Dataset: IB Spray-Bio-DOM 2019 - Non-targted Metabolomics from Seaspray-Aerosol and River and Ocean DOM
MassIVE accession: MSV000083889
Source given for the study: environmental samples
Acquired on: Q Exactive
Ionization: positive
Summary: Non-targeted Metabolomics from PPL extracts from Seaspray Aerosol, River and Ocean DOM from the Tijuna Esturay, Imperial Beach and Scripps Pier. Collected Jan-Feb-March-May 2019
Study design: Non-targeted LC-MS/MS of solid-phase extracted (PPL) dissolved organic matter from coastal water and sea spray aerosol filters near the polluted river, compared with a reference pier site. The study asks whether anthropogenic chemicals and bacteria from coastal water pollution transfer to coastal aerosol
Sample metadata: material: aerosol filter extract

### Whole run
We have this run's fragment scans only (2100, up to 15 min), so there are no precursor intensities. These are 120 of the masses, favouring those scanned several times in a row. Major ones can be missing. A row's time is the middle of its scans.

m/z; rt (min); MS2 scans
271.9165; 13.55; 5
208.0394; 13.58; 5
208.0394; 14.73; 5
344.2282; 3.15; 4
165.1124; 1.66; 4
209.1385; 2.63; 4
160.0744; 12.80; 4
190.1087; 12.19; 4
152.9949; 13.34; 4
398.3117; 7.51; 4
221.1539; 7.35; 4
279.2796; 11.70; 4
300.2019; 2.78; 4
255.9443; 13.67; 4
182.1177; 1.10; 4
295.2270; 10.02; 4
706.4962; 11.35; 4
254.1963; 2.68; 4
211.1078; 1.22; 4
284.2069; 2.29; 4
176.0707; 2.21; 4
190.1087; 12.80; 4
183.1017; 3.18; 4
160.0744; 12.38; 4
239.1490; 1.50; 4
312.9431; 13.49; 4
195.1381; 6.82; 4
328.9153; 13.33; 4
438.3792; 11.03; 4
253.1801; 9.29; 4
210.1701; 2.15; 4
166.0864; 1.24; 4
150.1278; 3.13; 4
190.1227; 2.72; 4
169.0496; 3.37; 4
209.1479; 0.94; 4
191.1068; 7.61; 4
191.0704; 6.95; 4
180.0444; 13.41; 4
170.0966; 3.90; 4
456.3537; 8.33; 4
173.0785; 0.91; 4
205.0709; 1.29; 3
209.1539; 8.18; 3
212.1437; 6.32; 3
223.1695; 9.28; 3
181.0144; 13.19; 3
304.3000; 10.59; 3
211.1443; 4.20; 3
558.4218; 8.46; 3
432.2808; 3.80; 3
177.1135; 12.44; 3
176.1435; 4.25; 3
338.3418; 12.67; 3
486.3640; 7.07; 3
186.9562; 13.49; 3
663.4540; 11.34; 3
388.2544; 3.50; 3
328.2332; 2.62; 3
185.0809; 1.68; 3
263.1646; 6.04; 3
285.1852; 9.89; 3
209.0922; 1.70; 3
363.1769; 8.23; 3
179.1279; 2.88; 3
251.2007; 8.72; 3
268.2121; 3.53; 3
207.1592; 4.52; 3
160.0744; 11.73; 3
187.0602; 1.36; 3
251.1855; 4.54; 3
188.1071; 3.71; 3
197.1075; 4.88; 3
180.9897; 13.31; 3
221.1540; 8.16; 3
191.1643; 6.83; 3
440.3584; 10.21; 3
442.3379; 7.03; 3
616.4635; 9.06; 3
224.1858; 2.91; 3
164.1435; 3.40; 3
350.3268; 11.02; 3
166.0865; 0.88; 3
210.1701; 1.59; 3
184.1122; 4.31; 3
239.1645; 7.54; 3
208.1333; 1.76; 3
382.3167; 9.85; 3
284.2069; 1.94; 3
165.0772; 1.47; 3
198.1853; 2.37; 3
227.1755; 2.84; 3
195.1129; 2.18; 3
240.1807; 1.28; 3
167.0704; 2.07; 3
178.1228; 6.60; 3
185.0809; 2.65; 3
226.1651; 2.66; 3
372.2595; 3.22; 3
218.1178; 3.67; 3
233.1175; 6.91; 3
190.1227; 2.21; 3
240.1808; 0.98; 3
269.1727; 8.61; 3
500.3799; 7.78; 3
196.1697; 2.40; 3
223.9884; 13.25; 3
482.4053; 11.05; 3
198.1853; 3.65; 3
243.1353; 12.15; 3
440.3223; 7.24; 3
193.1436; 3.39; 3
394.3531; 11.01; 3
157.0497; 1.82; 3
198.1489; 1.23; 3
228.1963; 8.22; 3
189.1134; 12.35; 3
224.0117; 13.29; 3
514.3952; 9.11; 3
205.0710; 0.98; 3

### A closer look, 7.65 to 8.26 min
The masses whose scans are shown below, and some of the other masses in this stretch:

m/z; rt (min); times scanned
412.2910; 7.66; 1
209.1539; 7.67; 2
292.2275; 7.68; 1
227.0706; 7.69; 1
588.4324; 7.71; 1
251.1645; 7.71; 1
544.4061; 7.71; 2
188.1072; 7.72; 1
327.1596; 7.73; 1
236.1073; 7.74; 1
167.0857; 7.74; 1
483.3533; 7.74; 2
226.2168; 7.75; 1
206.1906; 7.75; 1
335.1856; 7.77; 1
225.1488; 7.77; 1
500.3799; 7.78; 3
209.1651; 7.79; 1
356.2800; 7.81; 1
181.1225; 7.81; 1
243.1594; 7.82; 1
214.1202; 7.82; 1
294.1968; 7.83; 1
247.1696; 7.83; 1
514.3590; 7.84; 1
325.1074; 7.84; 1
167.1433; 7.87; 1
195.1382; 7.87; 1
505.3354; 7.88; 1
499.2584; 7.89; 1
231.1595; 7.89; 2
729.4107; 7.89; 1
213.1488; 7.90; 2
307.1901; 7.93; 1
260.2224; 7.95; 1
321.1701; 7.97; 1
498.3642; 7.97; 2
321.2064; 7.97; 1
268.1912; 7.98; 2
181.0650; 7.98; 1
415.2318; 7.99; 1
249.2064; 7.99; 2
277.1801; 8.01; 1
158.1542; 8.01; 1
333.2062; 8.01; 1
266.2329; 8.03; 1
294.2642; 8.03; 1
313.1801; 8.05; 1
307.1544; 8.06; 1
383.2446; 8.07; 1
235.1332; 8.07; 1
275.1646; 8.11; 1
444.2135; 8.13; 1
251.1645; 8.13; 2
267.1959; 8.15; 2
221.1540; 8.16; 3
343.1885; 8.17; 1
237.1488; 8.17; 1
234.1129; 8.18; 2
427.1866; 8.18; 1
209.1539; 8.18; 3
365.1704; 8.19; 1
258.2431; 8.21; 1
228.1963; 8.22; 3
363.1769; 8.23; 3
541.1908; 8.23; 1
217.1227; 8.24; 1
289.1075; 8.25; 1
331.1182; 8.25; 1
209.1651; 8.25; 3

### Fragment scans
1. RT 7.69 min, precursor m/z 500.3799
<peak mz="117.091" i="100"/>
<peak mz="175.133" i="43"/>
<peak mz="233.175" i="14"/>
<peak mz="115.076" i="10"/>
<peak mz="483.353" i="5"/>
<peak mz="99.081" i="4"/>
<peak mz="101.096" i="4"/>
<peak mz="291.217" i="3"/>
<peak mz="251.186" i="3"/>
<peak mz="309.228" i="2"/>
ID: Likely PPG (8), CC(O)COC(C)COC(C)COC(C)COC(C)COC(C)COC(C)COC(C)CO (C24H50O9, [M+NH4]+). Likely class: Organooxygen compounds.
Fragment ions:
483.353 C24H51O9+ (loss of NH3)
233.175 C12H25O4+
175.133 C9H19O3+
117.091 C6H13O2+
115.076 C6H11O2+
99.081 C6H11O+
Chance of each structure for C24H50O9 [M+NH4]+:
PPG (8), CC(O)COC(C)COC(C)COC(C)COC(C)COC(C)COC(C)COC(C)CO: 0.77
OCCCOCCCOCCCOCCCOCCCOCCCOCCCOCCCO: 0.05
CC(O)COC(C)COC(C)COC(C)COCC(C)OCC(C)OCC(C)OCC(C)O: 0.04
not listed: 0.14

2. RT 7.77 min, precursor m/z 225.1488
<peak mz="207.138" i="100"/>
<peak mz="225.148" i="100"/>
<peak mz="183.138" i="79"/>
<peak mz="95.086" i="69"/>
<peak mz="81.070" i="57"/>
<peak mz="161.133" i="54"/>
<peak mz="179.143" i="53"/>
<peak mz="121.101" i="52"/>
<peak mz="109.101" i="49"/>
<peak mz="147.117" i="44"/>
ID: Ion formula C13H21O3+; adduct and structure open.
Fragment ions:
225.148 precursor
207.138 C13H19O2+ (loss of H2O)
183.138 C11H19O2+ (loss of C2H2O)
179.143 C12H19O+ (loss of CH2O2)
161.133 C12H17+ (loss of CH2O2 + H2O)
147.117 C11H15+ (loss of C2H6O3)
109.101 C8H13+
95.086 C7H11+
81.070 C6H9+

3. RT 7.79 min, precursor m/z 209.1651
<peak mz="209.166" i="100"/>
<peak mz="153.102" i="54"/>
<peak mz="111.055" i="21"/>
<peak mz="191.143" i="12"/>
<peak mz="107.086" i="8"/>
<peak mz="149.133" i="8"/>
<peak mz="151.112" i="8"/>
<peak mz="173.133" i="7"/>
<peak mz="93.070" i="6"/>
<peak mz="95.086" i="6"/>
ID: Best ion formula, uncertain: C12H21N2O+.
Fragment ions:
209.166 precursor
153.102 C8H13N2O+ (loss of C4H8)
151.112 C10H15O+ (loss of C2H6N2)
149.133 C11H17+ (loss of CH4N2O)
111.055 C5H7N2O+ (loss of C7H14)
107.086 C8H11+
95.086 C7H11+
93.070 C7H9+

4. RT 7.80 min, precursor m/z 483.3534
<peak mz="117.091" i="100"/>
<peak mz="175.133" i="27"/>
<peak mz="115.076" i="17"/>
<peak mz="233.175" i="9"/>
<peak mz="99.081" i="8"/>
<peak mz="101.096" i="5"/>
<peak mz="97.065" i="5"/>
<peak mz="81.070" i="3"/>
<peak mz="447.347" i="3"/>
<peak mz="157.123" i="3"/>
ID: Elutes with scan 1, and the two masses fit one molecule, C24H50O9, as [M+NH4]+ there and [M+H]+ here. Likely PPG (8), CC(O)COC(C)COC(C)COC(C)COC(C)COC(C)COC(C)COC(C)CO or a close isomer (C24H50O9, [M+H]+). Likely class: Organooxygen compounds.
Fragment ions:
233.175 C12H25O4+
175.133 C9H19O3+
117.091 C6H13O2+
115.076 C6H11O2+
101.096 C6H13O+
99.081 C6H11O+
97.065 C6H9O+
Chance of each structure for C24H50O9 [M+H]+:
PPG (8), CC(O)COC(C)COC(C)COC(C)COC(C)COC(C)COC(C)COC(C)CO: 0.32
CC(O)COC(C)COC(C)COC(C)COCC(C)OCC(C)OCC(C)OCC(C)O: 0.06
not listed: 0.62

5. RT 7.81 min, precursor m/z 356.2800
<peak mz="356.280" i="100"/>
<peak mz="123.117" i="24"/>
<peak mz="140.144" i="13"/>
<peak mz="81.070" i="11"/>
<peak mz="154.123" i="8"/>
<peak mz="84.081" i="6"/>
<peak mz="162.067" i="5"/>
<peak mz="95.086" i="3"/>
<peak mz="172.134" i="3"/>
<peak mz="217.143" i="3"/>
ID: Ion formula C20H38NO4+; adduct and structure open. Likely class: Fatty Acyls.
Fragment ions:
356.280 precursor
217.143 C11H21O4+
172.134 C9H18NO2+
154.123 C9H16NO+
140.144 C9H18N+
123.117 C9H15+
95.086 C7H11+
84.081 C5H10N+
81.070 C6H9+

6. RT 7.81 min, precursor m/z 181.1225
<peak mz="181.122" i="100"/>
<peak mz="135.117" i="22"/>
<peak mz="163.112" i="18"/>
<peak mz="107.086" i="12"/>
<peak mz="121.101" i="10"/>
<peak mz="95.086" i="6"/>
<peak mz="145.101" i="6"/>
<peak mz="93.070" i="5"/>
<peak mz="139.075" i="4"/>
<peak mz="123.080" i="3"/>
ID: [M+H]+, C11H16O2, CC1(C)CCCC2(C)OC(=O)C=C12, Dihydroactinidiolide [level 2]. Belongs to Organoheterocyclic compounds / Benzofurans.
Fragment ions:
181.122 precursor
163.112 C11H15O+ (loss of H2O)
145.101 C11H13+ (loss of 2 H2O)
139.075 C8H11O2+ (loss of C3H6)
135.117 C10H15+ (loss of CH2O2)
123.080 C8H11O+ (loss of C3H6O)
107.086 C8H11+ (loss of C3H6O2)
95.086 C7H11+ (loss of C4H6O2)
93.070 C7H9+ (loss of C4H8O2)

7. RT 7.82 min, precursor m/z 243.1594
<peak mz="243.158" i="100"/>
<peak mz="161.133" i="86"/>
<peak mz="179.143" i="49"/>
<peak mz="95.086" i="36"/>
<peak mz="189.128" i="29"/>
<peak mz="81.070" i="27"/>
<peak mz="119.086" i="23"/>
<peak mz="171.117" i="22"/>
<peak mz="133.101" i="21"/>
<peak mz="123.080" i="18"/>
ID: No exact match. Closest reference: Dodecanedioic acid, O=C(O)CCCCCCCCCCC(=O)O ([M+H]+ 231.1591), shifted by +12.0000 (+C). That gives C13H22O4 ([M+H]+). The formula is firmer than the structure.
Fragment ions:
243.158 precursor
189.128 C13H17O+ (loss of 3 H2O)
179.143 C12H19O+ (loss of CH2O2 + H2O)
171.117 C13H15+
161.133 C12H17+
133.101 C10H13+
123.080 C8H11O+
119.086 C9H11+
95.086 C7H11+
81.070 C6H9+

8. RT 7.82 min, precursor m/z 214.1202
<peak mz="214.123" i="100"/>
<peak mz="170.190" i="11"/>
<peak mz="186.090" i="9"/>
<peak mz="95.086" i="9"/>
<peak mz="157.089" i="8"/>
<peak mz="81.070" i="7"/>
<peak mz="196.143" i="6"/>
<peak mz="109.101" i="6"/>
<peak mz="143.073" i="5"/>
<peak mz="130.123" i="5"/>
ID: Best ion formula, uncertain: C12H17NNaO+. Another ion of the same compound would help confirm this.

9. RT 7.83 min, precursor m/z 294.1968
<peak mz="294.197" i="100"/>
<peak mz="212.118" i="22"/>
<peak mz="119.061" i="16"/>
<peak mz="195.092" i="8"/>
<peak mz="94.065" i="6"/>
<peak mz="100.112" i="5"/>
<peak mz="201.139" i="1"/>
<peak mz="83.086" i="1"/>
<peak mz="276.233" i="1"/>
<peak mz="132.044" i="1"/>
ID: Ion C19H24N3+, likely [M+H]+ of C19H23N3; structure open. Likely class: Benzene and substituted derivatives.
Fragment ions:
294.197 precursor
212.118 C13H14N3+ (loss of C6H10)
201.139 C13H17N2+ (loss of C6H7N)
195.092 C13H11N2+ (loss of C6H13N)
119.061 C7H7N2+
100.112 C6H14N+
94.065 C6H8N+
83.086 C6H11+
Chance of each structure for C19H23N3 [M+H]+:
2-cyclohexyl-1,3-diphenylguanidine, c1ccc(NC(=NC2CCCCC2)Nc2ccccc2)cc1: 0.30
not listed: 0.70

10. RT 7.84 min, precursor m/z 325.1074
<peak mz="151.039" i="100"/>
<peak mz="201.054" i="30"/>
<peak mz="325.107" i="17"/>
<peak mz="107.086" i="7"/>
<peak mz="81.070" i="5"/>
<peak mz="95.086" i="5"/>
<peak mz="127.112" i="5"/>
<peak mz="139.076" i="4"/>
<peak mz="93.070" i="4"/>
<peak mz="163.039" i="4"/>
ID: Ion formula C19H17O5+; adduct and structure open.
Fragment ions:
325.107 precursor
201.054 C12H9O3+
163.039 C9H7O3+
151.039 C8H7O3+
139.076 C8H11O2+
107.086 C8H11+
95.086 C7H11+
93.070 C7H9+
81.070 C6H9+

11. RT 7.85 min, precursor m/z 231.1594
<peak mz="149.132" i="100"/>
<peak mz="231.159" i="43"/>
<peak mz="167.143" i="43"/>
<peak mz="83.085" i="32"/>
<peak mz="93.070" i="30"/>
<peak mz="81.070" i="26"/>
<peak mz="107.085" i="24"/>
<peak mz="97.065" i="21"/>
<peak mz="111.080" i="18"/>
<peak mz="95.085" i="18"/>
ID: Neutral formula C12H22O4 ([M+H]+); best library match Dodecanedioic acid, SMILES C(CCCCCCC(=O)O)CCCC(=O)O. Lipid shorthand: FA 12:1;O2. Chain isomers are possible. Class: Lipids and lipid-like molecules / Fatty Acyls.
Fragment ions:
231.159 precursor
167.143 C11H19O+ (loss of CH2O2 + H2O)
149.132 C11H17+
111.080 C7H11O+
107.085 C8H11+
97.065 C6H9O+
95.085 C7H11+
93.070 C7H9+
83.085 C6H11+
81.070 C6H9+

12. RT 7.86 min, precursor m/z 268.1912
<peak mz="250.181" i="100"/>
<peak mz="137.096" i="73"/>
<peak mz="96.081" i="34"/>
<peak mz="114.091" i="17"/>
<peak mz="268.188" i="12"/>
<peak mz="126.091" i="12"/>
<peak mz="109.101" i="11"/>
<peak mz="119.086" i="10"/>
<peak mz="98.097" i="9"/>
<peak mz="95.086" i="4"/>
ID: Ion formula C15H26NO3+; adduct and structure open.
Fragment ions:
250.181 C15H24NO2+ (loss of H2O)
137.096 C9H13O+
126.091 C7H12NO+
119.086 C9H11+
114.091 C6H12NO+
109.101 C8H13+
98.097 C6H12N+
96.081 C6H10N+
95.086 C7H11+
Chance of each structure for C15H25NO3 [M+H]+:
2-[1-[(2-oxoazepan-1-yl)methyl]cyclohexyl]acetic acid, O=C(O)CC1(CN2CCCCCC2=O)CCCCC1: 0.28
not listed: 0.72

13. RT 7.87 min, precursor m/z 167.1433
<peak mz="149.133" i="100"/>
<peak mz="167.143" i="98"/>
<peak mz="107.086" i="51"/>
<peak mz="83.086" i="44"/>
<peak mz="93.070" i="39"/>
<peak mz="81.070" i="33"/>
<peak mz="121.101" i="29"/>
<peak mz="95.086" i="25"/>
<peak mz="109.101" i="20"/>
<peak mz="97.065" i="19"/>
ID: Ion formula C11H19O+; adduct and structure open.
Fragment ions:
167.143 precursor
149.133 C11H17+ (loss of H2O)
109.101 C8H13+ (loss of C3H6O)
107.086 C8H11+ (loss of C3H8O)
97.065 C6H9O+ (loss of C5H10)
95.086 C7H11+ (loss of C4H8O)
93.070 C7H9+ (loss of C4H10O)
83.086 C6H11+ (loss of C5H8O)
81.070 C6H9+ (loss of C5H10O)

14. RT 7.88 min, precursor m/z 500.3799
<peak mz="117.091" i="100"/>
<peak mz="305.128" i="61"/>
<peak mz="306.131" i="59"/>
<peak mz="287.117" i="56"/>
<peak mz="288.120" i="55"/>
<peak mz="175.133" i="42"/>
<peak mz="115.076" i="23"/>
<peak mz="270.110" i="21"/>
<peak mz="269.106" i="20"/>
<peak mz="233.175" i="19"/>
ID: Likely PPG (8), CC(O)COC(C)COC(C)COC(C)COC(C)COC(C)COC(C)COC(C)CO or a close isomer (C24H50O9, [M+NH4]+).

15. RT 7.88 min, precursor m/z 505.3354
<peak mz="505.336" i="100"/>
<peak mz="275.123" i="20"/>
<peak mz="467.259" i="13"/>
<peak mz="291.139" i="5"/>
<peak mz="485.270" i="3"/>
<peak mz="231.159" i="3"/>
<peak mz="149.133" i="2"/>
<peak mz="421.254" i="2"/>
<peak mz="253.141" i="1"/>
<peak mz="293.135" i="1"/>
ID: Ion formula C24H50NaO9+; adduct and structure open. Another ion of the same compound would help confirm this.

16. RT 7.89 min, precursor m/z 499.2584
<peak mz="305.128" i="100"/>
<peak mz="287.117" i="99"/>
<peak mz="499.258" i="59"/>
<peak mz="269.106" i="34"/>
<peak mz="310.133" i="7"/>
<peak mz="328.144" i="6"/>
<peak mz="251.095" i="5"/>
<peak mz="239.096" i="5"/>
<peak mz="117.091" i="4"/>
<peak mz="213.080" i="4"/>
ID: Candidate ion formulas, none certain: C23H39N4O6S+, score 0.21.

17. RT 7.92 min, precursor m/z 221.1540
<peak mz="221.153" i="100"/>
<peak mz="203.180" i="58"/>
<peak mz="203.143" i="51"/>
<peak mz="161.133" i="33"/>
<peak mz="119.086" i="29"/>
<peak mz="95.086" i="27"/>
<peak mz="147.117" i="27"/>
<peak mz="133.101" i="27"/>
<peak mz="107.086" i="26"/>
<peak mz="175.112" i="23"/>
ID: Ion formula C14H21O2+; adduct and structure open.
Fragment ions:
221.153 precursor
203.143 C14H19O+ (loss of H2O)
175.112 C12H15O+ (loss of C2H6O)
161.133 C12H17+ (loss of C2H4O2)
147.117 C11H15+ (loss of C3H6O2)
133.101 C10H13+ (loss of C4H8O2)
119.086 C9H11+
107.086 C8H11+
95.086 C7H11+

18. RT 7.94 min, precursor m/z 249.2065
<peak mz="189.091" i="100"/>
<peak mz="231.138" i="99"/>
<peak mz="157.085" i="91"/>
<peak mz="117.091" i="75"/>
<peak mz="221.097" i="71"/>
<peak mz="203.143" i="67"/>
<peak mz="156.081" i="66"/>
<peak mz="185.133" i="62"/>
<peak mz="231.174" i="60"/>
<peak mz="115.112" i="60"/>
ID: Best ion formula, uncertain: C13H29O4+. A better scan would help confirm this.

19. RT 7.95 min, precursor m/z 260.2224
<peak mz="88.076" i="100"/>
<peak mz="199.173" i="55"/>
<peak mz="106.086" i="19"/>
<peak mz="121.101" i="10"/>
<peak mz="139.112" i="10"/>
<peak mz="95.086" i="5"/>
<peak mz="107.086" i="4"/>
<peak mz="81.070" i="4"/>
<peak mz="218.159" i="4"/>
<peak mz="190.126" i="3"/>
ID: Ion C14H30NO3+, likely [M+H]+ of C14H29NO3; structure open. Likely class: Fatty Acyls.
Fragment ions:
139.112 C9H15O+
107.086 C8H11+
106.086 C4H12NO2+
95.086 C7H11+
88.076 C4H10NO+
Chance of each structure for C14H29NO3 [M+H]+:
N,N-bis(2-hydroxyethyl)decanamide, CCCCCCCCCC(=O)N(CCO)CCO: 0.37
2-(2-hydroxyethylamino)ethyl decanoate, CCCCCCCCCC(=O)OCCNCCO: 0.08
not listed: 0.55

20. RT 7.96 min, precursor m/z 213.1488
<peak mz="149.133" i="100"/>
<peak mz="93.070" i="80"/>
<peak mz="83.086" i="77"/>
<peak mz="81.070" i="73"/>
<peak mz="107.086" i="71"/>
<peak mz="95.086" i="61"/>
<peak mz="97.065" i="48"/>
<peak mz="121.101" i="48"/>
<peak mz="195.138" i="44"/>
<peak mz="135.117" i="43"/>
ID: Appears at about the same time as scan 11, and the two masses fit one molecule, C12H22O4, as [M+H]+ there and [M+H-H2O]+ here. That would make the ion C12H21O3+.
Fragment ions:
195.138 C12H19O2+ (loss of H2O)
149.133 C11H17+ (loss of CH2O2 + H2O)
135.117 C10H15+ (loss of C2H6O3)
107.086 C8H11+
97.065 C6H9O+
95.086 C7H11+
93.070 C7H9+
83.086 C6H11+
81.070 C6H9+

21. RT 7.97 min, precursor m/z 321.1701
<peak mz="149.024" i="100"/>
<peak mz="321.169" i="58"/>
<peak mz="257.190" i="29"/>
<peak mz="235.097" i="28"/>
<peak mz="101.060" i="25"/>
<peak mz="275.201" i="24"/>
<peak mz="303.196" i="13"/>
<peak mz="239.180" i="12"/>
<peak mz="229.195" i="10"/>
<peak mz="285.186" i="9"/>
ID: Best ion formula, uncertain: C18H25O5+.
Fragment ions:
321.169 precursor
235.097 C13H15O4+ (loss of C5H10O)
149.024 C8H5O3+
101.060 C5H9O2+

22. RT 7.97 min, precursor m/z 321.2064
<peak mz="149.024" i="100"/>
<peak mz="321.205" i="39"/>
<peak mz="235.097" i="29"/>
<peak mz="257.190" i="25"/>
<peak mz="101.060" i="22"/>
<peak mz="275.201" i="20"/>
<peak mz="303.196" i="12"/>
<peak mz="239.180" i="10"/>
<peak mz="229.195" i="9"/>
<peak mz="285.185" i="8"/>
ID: Ion C19H29O4+, likely [M+H]+ of C19H28O4; structure open.
Fragment ions:
321.205 precursor
303.196 C19H27O3+ (loss of H2O)
285.185 C19H25O2+ (loss of 2 H2O)
275.201 C18H27O2+ (loss of CH2O2)
257.190 C18H25O+ (loss of CH2O2 + H2O)
239.180 C18H23+
235.097 C13H15O4+ (loss of C6H14)
229.195 C17H25+ (loss of C2H4O4)
149.024 C8H5O3+
101.060 C5H9O2+

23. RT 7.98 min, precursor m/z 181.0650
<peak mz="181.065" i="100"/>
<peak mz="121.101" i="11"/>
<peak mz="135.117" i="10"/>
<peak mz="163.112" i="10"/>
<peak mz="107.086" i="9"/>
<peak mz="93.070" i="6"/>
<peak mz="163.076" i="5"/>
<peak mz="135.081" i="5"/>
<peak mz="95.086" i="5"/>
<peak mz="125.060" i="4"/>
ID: Best ion formula, uncertain: C13H9O+. This spectrum alone may not be enough to confirm it.

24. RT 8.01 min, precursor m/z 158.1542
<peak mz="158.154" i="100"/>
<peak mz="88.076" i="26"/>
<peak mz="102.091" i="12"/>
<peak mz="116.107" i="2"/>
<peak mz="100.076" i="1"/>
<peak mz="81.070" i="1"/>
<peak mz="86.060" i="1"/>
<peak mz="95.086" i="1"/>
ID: Ion C9H20NO+, likely [M+H]+ of C9H19NO; structure open.
Fragment ions:
158.154 precursor
116.107 C6H14NO+ (loss of C3H6)
102.091 C5H12NO+ (loss of C4H8)
100.076 C5H10NO+ (loss of C4H10)
88.076 C4H10NO+ (loss of C5H10)

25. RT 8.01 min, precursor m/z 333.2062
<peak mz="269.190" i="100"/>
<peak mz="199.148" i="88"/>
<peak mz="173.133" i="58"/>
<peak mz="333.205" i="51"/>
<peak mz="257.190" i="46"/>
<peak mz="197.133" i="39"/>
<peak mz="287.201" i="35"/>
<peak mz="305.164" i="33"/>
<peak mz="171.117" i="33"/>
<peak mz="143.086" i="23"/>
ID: Ion formula C20H29O4+; adduct and structure open.
Fragment ions:
333.205 precursor
287.201 C19H27O2+ (loss of CH2O2)
269.190 C19H25O+ (loss of CH2O2 + H2O)
257.190 C18H25O+ (loss of C2H4O3)
199.148 C15H19+
197.133 C15H17+
173.133 C13H17+
171.117 C13H15+
143.086 C11H11+

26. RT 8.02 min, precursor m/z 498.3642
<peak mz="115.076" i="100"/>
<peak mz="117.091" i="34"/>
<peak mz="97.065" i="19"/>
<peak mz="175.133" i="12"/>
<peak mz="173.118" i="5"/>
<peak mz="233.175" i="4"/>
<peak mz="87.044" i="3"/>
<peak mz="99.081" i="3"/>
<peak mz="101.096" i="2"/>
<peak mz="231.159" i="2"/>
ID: Ion C24H52NO9+, likely [M+NH4]+ of C24H48O9; structure open.
Fragment ions:
175.133 C9H19O3+
173.118 C9H17O3+
117.091 C6H13O2+
115.076 C6H11O2+
97.065 C6H9O+

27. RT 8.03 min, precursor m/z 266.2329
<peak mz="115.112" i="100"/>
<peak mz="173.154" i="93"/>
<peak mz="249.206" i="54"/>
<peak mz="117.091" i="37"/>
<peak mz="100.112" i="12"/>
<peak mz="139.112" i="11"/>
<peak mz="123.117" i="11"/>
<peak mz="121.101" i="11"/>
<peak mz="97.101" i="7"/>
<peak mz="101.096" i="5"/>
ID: Tentatively Tri(propylene glycol) butyl ether, CCCCOCC(C)OCC(C)OCC(C)O (C13H28O4, [M+NH4]+). Likely class: Organooxygen compounds.
Fragment ions:
249.206 C13H29O4+ (loss of NH3)
173.154 C10H21O2+
139.112 C9H15O+
123.117 C9H15+
117.091 C6H13O2+
115.112 C7H15O+
101.096 C6H13O+
97.101 C7H13+
Chance of each structure for C13H28O4 [M+NH4]+:
Tri(propylene glycol) butyl ether, CCCCOCC(C)OCC(C)OCC(C)O: 0.69
3-[3-(3-butoxypropoxy)propoxy]propan-1-ol, CCCCOCCCOCCCOCCCO: 0.08
not listed: 0.23

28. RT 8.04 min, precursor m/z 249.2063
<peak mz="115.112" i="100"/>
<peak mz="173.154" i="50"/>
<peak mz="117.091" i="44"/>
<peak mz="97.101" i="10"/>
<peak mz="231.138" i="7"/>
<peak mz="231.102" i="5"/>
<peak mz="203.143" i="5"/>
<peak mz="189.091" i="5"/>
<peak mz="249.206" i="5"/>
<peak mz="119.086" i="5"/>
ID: Comes out with scan 27, and the two masses fit one molecule, C13H28O4, as [M+NH4]+ there and [M+H]+ here. The ion is then C13H29O4+.
Fragment ions:
249.206 precursor
173.154 C10H21O2+ (loss of C3H8O2)
119.086 C9H11+
117.091 C6H13O2+
115.112 C7H15O+
97.101 C7H13+

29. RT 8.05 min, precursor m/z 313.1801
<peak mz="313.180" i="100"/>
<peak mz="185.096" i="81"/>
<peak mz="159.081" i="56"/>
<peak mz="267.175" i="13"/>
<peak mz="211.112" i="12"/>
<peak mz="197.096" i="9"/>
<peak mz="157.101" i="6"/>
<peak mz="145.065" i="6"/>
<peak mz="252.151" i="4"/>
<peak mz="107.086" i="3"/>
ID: Ion formula C20H25O3+; adduct and structure open. Likely class: Prenol lipids.
Fragment ions:
313.180 precursor
267.175 C19H23O+ (loss of CH2O2)
211.112 C15H15O+
197.096 C14H13O+
185.096 C13H13O+
159.081 C11H11O+
157.101 C12H13+
145.065 C10H9O+
107.086 C8H11+

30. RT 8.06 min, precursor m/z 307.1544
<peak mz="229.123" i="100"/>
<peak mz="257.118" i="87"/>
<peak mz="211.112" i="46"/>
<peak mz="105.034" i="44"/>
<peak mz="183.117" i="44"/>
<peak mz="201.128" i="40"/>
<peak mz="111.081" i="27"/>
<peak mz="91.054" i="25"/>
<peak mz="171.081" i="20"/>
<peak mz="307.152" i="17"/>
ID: Ion C17H23O5+, likely [M+H]+ of C17H22O5; structure open.
Fragment ions:
307.152 precursor
257.118 C16H17O3+
229.123 C15H17O2+ (loss of C2H6O3)
211.112 C15H15O+
201.128 C14H17O+
183.117 C14H15+
171.081 C12H11O+
111.081 C7H11O+
105.034 C7H5O+
91.054 C7H7+

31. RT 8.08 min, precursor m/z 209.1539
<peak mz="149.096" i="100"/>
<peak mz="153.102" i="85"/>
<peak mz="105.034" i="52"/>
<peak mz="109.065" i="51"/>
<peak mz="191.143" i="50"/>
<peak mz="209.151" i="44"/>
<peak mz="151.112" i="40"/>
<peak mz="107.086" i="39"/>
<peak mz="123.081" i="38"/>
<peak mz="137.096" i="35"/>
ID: Ion C13H21O2+, likely [M+H]+ of C13H20O2; structure open.
Fragment ions:
209.151 precursor
191.143 C13H19O+ (loss of H2O)
151.112 C10H15O+ (loss of C3H6O)
149.096 C10H13O+ (loss of C3H8O)
137.096 C9H13O+ (loss of C4H8O)
123.081 C8H11O+ (loss of C5H10O)
109.065 C7H9O+
107.086 C8H11+
105.034 C7H5O+

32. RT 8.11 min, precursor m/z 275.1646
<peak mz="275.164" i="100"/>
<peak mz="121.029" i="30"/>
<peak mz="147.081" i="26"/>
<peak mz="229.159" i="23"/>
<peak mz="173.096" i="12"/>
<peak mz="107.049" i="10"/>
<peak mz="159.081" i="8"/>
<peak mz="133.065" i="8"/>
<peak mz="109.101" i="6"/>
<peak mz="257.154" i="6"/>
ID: Ion formula C17H23O3+; adduct and structure open.
Fragment ions:
275.164 precursor
257.154 C17H21O2+ (loss of H2O)
229.159 C16H21O+ (loss of CH2O2)
173.096 C12H13O+
159.081 C11H11O+
147.081 C10H11O+
133.065 C9H9O+
121.029 C7H5O2+
109.101 C8H13+
107.049 C7H7O+

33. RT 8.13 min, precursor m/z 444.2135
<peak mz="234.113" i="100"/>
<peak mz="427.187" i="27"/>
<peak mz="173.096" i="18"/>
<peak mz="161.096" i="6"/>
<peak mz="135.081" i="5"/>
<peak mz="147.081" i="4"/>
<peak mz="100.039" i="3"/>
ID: Ion formula C23H30N3O6+; adduct and structure open. Likely class: Benzene and substituted derivatives.
Fragment ions:
427.187 C23H27N2O6+ (loss of NH3)
234.113 C13H16NO3+
173.096 C12H13O+
161.096 C11H13O+
135.081 C9H11O+

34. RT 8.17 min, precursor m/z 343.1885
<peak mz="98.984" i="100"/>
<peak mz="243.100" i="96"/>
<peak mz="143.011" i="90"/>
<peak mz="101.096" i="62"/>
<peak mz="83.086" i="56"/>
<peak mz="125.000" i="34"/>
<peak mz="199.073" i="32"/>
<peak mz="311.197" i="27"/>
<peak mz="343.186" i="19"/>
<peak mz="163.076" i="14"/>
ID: Tentatively bis(2-butoxyethyl) 2-hydroxyethyl phosphate, CCCCOCCOP(=O)(OCCO)OCCOCCCC (C14H31O7P, [M+H]+). Likely class: Organic phosphoric acids and derivatives.
Fragment ions:
343.186 precursor
243.100 C8H20O6P+
199.073 C6H16O5P+
163.076 C10H11O2+
143.011 C2H8O5P+
125.000 C2H6O4P+
101.096 C6H13O+
98.984 H4O4P+
83.086 C6H11+
Chance of each structure for C14H31O7P [M+H]+:
bis(2-butoxyethyl) 2-hydroxyethyl phosphate, CCCCOCCOP(=O)(OCCO)OCCOCCCC: 0.61
CCCCOCCOCCOP(=O)(O)OCCOCCCC (in silico): 0.05
not listed: 0.34

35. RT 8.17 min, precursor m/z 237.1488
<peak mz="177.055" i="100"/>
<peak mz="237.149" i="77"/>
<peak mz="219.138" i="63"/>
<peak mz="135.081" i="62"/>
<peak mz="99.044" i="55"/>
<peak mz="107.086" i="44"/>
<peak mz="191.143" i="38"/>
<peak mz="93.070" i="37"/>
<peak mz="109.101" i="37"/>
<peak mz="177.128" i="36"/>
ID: Ion formula C14H21O3+; adduct and structure open.
Fragment ions:
237.149 precursor
219.138 C14H19O2+ (loss of H2O)
191.143 C13H19O+ (loss of CH2O2)
177.128 C12H17O+ (loss of C2H4O2)
135.081 C9H11O+
109.101 C8H13+
107.086 C8H11+
99.044 C5H7O2+
93.070 C7H9+

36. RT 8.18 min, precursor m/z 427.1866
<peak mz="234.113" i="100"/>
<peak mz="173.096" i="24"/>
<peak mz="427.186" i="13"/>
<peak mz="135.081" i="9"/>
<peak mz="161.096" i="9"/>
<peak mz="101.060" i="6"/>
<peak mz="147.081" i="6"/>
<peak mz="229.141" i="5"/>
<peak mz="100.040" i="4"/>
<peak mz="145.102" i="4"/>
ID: Tentatively CC(C)(c1ccc(OCC2CNC(=O)O2)cc1)c1ccc(OCC2CNC(=O)O2)cc1 (C23H26N2O6, [M+H]+).
Fragment ions:
427.186 precursor
234.113 C13H16NO3+
173.096 C12H13O+
161.096 C11H13O+
147.081 C10H11O+
135.081 C9H11O+
101.060 C5H9O2+
Chance of each structure for C23H26N2O6 [M+H]+:
CC(C)(c1ccc(OCC2CNC(=O)O2)cc1)c1ccc(OCC2CNC(=O)O2)cc1: 0.53
not listed: 0.47

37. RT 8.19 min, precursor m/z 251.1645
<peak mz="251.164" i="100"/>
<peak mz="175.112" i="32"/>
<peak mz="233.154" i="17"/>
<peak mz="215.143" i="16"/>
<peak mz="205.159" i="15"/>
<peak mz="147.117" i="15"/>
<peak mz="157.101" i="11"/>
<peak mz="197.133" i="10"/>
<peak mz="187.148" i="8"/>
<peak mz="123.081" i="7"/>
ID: Ion C15H23O3+, likely [M+H]+ of C15H22O3; structure open.
Fragment ions:
251.164 precursor
233.154 C15H21O2+ (loss of H2O)
215.143 C15H19O+ (loss of 2 H2O)
205.159 C14H21O+ (loss of CH2O2)
197.133 C15H17+ (loss of 3 H2O)
187.148 C14H19+ (loss of CH2O2 + H2O)
175.112 C12H15O+ (loss of C3H8O2)
157.101 C12H13+
147.117 C11H15+
123.081 C8H11O+

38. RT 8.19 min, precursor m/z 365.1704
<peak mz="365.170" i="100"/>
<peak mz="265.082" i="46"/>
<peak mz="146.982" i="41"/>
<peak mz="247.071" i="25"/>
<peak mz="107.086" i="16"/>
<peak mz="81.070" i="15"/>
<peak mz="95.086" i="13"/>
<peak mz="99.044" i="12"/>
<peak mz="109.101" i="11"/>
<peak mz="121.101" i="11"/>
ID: Elutes with scan 34, and together they fit one molecule, C14H31O7P, as [M+H]+ there and [M+Na]+ here. So this ion is probably C14H31NaO7P+.
Fragment ions:
365.170 precursor
265.082 C8H19NaO6P+
247.071 C8H17NaO5P+
146.982 C2H5NaO4P+
109.101 C8H13+
107.086 C8H11+
99.044 C5H7O2+
95.086 C7H11+
81.070 C6H9+
Chance of each structure for C14H31O7P [M+Na]+:
bis(2-butoxyethyl) 2-hydroxyethyl phosphate, CCCCOCCOP(=O)(OCCO)OCCOCCCC: 0.15
not listed: 0.85

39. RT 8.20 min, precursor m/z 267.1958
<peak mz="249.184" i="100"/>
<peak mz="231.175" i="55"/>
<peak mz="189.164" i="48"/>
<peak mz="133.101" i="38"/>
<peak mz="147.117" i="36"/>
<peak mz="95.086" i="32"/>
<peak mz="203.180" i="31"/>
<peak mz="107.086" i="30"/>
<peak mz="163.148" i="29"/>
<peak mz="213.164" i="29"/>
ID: Losses from the precursor: 2 H2O to 231.175, 3 H2O to 213.164, CH2O2 + H2O to 203.180. Small ions: 163.148 C12H19+, 147.117 C11H15+, 133.101 C10H13+, 107.086 C8H11+, 95.086 C7H11+.

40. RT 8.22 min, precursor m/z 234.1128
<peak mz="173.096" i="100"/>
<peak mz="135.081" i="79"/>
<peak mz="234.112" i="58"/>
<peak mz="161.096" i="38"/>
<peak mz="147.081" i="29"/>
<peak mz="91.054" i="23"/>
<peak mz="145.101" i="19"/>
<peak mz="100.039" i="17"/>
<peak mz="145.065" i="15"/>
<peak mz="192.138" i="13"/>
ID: Ion C13H16NO3+, likely [M+H]+ of C13H15NO3; structure open. Likely class: Phenol ethers.
Fragment ions:
234.112 precursor
173.096 C12H13O+ (loss of CH3NO2)
161.096 C11H13O+ (loss of C2H3NO2)
147.081 C10H11O+ (loss of C3H5NO2)
145.101 C11H13+ (loss of C2H3NO3)
145.065 C10H9O+ (loss of C3H7NO2)
135.081 C9H11O+ (loss of C4H5NO2)
100.039 C4H6NO2+
91.054 C7H7+

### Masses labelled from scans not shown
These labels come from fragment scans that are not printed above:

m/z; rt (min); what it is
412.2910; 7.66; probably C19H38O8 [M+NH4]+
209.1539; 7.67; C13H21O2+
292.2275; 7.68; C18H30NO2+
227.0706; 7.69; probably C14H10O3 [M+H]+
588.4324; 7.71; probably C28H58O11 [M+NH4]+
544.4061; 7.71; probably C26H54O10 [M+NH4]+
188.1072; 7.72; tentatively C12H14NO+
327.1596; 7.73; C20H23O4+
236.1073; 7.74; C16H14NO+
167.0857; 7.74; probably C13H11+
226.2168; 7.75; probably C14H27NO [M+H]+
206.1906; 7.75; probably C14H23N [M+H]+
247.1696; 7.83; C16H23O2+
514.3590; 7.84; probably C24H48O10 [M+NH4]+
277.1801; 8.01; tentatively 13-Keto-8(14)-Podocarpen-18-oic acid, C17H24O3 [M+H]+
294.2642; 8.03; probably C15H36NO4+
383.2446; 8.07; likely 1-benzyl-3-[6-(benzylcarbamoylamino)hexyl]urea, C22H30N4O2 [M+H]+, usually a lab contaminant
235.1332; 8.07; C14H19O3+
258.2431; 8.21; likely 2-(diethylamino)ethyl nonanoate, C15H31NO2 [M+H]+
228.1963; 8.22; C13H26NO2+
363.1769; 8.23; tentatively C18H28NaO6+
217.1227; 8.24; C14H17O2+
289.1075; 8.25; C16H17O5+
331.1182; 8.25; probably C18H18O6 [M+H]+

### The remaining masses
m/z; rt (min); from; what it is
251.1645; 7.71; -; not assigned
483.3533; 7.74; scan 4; likely PPG (8) or an isomer, C24H50O9 [M+H]+, usually a lab contaminant
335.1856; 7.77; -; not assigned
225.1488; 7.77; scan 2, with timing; probably [M+H-H2O]+ of the molecule that gives 243.1594 (C13H22O4)
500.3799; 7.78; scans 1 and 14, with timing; probably [M+NH4]+ of the molecule that gives 483.3533 (likely PPG (8) or an isomer), usually a lab contaminant
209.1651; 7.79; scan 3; tentatively C12H21N2O+
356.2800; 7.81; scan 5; C20H38NO4+
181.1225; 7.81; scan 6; putatively Dihydroactinidiolide, C11H16O2 [M+H]+
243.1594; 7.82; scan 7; probably C13H22O4 [M+H]+
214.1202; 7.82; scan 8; tentatively C12H17NNaO+
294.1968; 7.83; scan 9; probably C19H23N3 [M+H]+
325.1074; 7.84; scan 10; C19H17O5+
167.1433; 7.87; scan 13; C11H19O+
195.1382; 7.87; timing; probably [M+H-2H2O]+ of the molecule that gives 231.1595 (putatively Dodecanedioic acid or an isomer)
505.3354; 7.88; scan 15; probably C24H50NaO9+
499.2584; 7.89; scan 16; not assigned
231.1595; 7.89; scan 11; putatively Dodecanedioic acid or an isomer, C12H22O4 [M+H]+
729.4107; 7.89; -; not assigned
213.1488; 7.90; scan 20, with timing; probably [M+H-H2O]+ of the molecule that gives 231.1595 (putatively Dodecanedioic acid or an isomer)
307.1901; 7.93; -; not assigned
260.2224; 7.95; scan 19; probably C14H29NO3 [M+H]+
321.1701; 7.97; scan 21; tentatively C18H25O5+
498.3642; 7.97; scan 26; probably C24H48O9 [M+NH4]+
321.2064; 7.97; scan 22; probably C19H28O4 [M+H]+
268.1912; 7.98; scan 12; C15H26NO3+
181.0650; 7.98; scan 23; tentatively C13H9O+
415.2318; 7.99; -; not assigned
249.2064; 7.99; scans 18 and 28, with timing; probably [M+H]+ of the molecule that gives 266.2329 (tentatively Tri(propylene glycol) butyl ether), usually a lab contaminant
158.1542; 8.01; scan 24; probably C9H19NO [M+H]+
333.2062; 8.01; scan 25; C20H29O4+
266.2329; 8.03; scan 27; tentatively Tri(propylene glycol) butyl ether, C13H28O4 [M+NH4]+, usually a lab contaminant
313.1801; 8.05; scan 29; C20H25O3+
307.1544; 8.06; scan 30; probably C17H22O5 [M+H]+
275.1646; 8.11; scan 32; C17H23O3+
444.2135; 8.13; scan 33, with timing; probably [M+NH4]+ of the molecule that gives 427.1866 (C23H26N2O6), usually a lab contaminant
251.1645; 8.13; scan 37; probably C15H22O3 [M+H]+
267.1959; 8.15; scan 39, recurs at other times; not assigned (perhaps background, or a peak's tail)
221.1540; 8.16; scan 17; C14H21O2+
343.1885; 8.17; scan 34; tentatively bis(2-butoxyethyl) 2-hydroxyethyl phosphate, C14H31O7P [M+H]+, usually a lab contaminant
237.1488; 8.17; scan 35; C14H21O3+
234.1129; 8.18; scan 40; probably C13H15NO3 [M+H]+
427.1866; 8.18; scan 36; tentatively CC(C)(c1ccc(OCC2CNC(=O)O2)cc1)c1ccc(OCC2CNC(=O)O2)cc1, C23H26N2O6 [M+H]+, usually a lab contaminant
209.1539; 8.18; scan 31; probably C13H20O2 [M+H]+
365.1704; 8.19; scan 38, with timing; probably [M+Na]+ of the molecule that gives 343.1885 (tentatively bis(2-butoxyethyl) 2-hydroxyethyl phosphate), usually a lab contaminant
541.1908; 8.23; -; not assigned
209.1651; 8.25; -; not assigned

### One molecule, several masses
- At 7.74 min, 2 masses probably come from one molecule, likely PPG (8) or an isomer (C24H50O9), usually a lab contaminant: 483.3533 [M+H]+ and 500.3799 [M+NH4]+.
- At 7.82 min, 2 masses probably come from one molecule, C13H22O4: 243.1594 [M+H]+ and 225.1488 [M+H-H2O]+.
- At 7.89 min, 3 masses probably come from one molecule, putatively Dodecanedioic acid or an isomer (C12H22O4): 231.1595 [M+H]+, 213.1488 [M+H-H2O]+ and 195.1382 [M+H-2H2O]+.
- At 8.03 min, 2 masses probably come from one molecule, tentatively Tri(propylene glycol) butyl ether (C13H28O4), usually a lab contaminant: 266.2329 [M+NH4]+ and 249.2064 [M+H]+.
- At 8.17 min, 2 masses probably come from one molecule, tentatively bis(2-butoxyethyl) 2-hydroxyethyl phosphate (C14H31O7P), usually a lab contaminant: 343.1885 [M+H]+ and 365.1704 [M+Na]+.
- At 8.18 min, 2 masses probably come from one molecule, tentatively CC(C)(c1ccc(OCC2CNC(=O)O2)cc1)c1ccc(OCC2CNC(=O)O2)cc1 (C23H26N2O6), usually a lab contaminant: 427.1866 [M+H]+ and 444.2135 [M+NH4]+.